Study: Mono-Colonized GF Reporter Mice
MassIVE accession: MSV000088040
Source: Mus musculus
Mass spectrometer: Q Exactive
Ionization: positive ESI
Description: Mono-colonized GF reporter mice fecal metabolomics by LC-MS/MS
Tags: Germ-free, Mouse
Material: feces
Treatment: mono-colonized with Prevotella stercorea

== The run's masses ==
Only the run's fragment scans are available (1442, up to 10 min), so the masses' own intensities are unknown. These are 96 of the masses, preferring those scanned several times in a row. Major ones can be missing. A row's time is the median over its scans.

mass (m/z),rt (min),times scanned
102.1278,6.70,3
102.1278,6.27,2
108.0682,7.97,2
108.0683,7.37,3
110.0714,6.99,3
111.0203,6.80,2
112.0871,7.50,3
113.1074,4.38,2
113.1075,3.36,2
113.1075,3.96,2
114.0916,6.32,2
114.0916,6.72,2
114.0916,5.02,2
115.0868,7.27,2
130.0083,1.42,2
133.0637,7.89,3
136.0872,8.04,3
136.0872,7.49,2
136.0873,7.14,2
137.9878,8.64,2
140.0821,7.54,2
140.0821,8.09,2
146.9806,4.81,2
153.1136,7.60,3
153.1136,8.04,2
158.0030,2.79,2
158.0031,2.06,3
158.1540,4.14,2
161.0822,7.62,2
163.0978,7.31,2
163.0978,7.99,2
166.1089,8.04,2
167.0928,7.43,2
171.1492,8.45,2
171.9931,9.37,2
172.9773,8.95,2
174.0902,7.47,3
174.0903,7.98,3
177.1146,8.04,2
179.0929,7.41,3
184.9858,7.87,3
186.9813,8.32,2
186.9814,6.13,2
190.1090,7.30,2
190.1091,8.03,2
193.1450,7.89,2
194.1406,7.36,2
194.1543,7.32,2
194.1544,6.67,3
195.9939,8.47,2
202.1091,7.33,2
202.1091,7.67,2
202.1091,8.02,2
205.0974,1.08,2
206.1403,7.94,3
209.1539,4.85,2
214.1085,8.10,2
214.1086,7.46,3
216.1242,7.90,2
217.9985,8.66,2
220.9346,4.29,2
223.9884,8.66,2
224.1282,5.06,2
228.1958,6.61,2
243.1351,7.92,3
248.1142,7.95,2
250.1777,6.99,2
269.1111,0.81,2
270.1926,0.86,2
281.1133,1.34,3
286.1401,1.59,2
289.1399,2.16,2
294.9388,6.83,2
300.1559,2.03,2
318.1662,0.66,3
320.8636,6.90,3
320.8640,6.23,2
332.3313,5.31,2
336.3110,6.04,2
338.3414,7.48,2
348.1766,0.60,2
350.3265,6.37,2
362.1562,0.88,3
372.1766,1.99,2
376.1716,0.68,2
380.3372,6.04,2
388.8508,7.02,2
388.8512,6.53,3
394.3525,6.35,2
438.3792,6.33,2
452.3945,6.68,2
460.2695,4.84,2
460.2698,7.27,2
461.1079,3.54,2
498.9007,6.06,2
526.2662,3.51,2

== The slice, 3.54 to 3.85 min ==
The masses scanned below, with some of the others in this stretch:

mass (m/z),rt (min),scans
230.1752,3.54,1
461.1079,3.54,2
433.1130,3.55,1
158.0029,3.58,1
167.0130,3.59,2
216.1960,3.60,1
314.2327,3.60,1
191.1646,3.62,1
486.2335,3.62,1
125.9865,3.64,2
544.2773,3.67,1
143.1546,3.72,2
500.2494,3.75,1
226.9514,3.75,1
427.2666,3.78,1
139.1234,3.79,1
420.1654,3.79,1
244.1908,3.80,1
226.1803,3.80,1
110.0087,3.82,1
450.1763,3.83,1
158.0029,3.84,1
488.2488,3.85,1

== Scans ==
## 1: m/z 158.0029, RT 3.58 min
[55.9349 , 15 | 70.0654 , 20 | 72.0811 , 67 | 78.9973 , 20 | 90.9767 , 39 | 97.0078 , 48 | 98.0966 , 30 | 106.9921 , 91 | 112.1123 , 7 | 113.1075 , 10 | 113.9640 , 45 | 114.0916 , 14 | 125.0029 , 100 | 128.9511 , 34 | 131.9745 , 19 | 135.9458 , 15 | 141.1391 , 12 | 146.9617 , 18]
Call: Unknown.

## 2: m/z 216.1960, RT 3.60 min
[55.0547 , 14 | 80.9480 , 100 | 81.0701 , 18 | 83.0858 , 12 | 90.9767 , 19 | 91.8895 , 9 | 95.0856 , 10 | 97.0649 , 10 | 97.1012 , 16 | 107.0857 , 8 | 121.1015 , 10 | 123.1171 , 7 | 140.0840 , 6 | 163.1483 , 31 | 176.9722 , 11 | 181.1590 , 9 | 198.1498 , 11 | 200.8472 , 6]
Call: Composition C12H26NO2+; not identified further. Some main peaks are unassigned, so the spectrum may be mixed.

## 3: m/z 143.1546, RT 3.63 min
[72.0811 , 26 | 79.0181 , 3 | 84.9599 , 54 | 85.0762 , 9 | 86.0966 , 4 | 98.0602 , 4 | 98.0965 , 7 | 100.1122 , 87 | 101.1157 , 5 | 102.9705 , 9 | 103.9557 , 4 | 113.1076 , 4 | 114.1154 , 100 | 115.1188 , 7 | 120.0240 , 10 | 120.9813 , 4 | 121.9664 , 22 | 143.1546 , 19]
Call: C8H19N2+; most likely C8H18N2 as [M+H]+. No structure assigned. (p = 0.74)

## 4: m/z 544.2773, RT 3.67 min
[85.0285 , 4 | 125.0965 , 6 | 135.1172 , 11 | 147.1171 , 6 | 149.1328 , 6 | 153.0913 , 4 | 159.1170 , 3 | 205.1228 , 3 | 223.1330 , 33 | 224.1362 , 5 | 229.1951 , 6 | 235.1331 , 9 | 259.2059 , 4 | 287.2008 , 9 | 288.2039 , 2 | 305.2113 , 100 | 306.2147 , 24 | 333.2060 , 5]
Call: Tentative composition C26H42NO11+. (p = 0.69)

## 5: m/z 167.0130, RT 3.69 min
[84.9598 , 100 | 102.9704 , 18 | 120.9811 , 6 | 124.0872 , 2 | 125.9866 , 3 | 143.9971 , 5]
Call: Reads as inorganic or metal-containing ion. (p = 0.80)

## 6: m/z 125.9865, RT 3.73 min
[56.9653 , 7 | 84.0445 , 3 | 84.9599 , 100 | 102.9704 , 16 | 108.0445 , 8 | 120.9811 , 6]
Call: Probably not a sample metabolite as such: calcium adduct ion, CaC3H4NO2+. (p = 0.65)

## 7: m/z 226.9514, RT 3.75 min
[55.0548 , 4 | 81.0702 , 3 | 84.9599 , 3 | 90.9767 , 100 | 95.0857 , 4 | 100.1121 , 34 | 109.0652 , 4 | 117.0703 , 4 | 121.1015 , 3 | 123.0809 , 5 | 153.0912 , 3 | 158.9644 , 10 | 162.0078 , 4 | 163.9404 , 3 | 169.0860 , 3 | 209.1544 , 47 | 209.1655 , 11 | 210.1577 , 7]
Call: Reads as salt cluster ion. (p = 0.97)

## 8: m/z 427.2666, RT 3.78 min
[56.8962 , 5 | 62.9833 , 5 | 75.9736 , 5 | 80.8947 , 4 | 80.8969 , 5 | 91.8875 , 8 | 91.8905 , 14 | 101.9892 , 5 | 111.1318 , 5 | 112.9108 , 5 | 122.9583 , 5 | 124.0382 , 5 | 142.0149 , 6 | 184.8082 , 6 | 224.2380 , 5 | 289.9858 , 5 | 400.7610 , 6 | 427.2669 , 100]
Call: Tentative composition C21H40NaO7+. This ion alone may not settle the call.

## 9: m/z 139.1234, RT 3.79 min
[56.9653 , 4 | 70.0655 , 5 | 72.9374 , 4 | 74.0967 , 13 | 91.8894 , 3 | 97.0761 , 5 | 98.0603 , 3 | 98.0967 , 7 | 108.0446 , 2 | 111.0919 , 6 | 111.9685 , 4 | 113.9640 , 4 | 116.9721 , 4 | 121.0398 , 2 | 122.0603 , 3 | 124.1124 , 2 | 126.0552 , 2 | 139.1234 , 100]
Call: Tentative composition C8H15N2+. This scan alone may not settle the call.

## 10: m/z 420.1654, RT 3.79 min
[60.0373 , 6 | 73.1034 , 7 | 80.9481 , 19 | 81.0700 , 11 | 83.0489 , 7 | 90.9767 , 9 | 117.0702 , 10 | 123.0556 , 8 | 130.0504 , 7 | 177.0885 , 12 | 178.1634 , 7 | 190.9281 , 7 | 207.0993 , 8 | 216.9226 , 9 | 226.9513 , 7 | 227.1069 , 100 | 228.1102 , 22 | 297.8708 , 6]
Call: C21H26NO8+; most likely C21H22O8 as [M+NH4]+. No structure assigned. (p = 0.85).
Possible structures for C21H22O8 [M+NH4]+ (probability):
O=C(O)C1OC(Oc2ccc3c(c2)OCC(c2ccccc2)C3)C(O)C(O)C1O (in silico), p=0.16
something else, p=0.84

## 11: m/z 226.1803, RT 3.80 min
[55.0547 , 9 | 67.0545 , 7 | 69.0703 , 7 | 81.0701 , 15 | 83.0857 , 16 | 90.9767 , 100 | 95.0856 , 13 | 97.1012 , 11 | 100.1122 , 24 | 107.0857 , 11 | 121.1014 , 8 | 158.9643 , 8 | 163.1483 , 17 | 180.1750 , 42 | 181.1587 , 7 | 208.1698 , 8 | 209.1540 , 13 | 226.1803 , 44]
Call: Tentative composition C13H24NO2+. (p = 0.88)

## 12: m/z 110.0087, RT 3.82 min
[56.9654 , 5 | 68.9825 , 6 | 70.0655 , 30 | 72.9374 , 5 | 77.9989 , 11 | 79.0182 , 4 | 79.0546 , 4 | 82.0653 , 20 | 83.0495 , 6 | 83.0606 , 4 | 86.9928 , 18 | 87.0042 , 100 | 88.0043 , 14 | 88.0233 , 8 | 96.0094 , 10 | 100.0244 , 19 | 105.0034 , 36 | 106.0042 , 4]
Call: Probably not a sample metabolite as such: magnesium adduct ion, MgC3H4NO2+. (p = 0.94)

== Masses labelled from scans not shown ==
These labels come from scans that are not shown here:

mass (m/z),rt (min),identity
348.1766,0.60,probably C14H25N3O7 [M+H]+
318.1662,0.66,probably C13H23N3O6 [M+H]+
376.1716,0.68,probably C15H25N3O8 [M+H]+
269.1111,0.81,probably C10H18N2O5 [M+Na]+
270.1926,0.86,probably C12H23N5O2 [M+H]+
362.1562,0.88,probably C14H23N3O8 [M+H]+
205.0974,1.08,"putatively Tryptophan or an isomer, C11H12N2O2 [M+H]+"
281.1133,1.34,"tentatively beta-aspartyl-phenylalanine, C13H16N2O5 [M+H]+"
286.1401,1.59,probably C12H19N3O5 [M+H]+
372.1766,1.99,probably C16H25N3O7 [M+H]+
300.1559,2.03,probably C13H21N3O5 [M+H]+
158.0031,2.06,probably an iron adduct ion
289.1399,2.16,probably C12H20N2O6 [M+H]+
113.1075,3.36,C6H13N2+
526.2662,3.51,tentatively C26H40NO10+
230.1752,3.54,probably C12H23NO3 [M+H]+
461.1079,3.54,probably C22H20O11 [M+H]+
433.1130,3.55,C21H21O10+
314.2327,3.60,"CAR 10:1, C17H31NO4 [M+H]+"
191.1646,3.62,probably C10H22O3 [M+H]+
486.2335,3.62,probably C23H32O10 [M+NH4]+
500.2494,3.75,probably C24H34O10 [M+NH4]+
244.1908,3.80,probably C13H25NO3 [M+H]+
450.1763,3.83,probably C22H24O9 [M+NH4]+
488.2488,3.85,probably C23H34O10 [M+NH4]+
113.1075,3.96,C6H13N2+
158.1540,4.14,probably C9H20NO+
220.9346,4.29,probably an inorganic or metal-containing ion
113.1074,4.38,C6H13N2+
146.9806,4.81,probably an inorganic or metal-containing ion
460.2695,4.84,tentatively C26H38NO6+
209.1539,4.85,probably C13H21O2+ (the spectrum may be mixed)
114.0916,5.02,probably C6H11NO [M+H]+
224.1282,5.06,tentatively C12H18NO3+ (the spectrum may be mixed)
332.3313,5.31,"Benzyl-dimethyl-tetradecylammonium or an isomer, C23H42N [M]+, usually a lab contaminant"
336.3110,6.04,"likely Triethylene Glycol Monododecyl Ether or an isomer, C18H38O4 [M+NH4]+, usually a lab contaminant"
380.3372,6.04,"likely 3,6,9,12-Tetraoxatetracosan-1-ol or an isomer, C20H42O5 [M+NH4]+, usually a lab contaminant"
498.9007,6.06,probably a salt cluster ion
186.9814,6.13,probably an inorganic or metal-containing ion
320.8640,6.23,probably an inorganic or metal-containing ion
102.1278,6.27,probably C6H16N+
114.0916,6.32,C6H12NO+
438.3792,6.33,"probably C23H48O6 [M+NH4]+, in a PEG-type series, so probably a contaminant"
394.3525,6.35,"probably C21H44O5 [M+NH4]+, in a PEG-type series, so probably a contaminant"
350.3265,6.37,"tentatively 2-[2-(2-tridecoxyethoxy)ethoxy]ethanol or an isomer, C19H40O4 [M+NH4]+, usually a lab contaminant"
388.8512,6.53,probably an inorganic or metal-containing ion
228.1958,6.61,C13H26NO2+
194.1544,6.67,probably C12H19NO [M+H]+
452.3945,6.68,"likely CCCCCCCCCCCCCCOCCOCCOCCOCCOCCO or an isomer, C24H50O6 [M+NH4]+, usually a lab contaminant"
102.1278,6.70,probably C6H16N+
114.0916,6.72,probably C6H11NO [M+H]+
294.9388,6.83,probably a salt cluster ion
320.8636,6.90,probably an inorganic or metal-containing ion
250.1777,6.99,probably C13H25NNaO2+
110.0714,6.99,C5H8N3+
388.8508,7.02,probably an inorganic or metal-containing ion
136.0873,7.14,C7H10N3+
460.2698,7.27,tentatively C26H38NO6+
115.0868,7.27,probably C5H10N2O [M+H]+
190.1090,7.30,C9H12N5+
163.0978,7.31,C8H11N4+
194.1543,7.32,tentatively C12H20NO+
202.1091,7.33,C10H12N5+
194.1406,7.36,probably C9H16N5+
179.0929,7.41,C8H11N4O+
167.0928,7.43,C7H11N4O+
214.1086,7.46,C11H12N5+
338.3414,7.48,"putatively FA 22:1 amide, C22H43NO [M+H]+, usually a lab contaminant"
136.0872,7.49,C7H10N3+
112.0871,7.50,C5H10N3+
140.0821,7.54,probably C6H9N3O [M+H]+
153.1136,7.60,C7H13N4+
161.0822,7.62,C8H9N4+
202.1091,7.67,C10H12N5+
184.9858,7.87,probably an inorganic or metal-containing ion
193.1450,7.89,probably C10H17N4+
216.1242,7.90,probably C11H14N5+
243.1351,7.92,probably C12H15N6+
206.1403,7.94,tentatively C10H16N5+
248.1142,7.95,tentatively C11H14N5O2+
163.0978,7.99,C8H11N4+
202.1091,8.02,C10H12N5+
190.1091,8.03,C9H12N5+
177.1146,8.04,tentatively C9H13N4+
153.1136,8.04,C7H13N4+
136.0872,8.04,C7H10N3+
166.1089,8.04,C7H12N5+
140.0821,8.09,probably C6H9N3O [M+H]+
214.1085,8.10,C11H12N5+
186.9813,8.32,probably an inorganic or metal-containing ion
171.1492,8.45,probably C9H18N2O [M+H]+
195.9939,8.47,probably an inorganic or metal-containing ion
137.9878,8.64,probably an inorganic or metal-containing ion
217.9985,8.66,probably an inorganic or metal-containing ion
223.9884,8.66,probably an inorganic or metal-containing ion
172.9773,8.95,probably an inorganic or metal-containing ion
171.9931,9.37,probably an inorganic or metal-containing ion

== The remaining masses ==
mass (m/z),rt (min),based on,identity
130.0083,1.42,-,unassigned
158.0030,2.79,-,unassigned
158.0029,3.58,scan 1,unassigned
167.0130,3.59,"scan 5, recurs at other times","probably an inorganic or metal-containing ion (perhaps background, or a peak's tail)"
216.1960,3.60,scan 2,probably C12H26NO2+ (the spectrum may be mixed)
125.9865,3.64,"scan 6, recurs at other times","probably a calcium adduct ion (perhaps background, or a peak's tail)"
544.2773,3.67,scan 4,tentatively C26H42NO11+
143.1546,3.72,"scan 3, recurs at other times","probably C8H18N2 [M+H]+ (perhaps background, or a peak's tail)"
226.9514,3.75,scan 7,probably a salt cluster ion
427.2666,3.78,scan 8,tentatively C21H40NaO7+
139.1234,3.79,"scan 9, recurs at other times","tentatively C8H15N2+ (perhaps background, or a peak's tail)"
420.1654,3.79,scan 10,probably C21H22O8 [M+NH4]+
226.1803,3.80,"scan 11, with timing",probably [M+H-H2O]+ of the molecule that gives 244.1908 (C13H25NO3)
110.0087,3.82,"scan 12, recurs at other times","probably a magnesium adduct ion (perhaps background, or a peak's tail)"
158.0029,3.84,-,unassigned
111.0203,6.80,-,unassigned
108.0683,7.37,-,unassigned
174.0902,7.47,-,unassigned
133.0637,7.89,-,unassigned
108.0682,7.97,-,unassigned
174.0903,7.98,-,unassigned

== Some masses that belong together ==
- At 3.80 min, 2 masses probably come from one molecule, C13H25NO3: 244.1908 [M+H]+ and 226.1803 [M+H-H2O]+.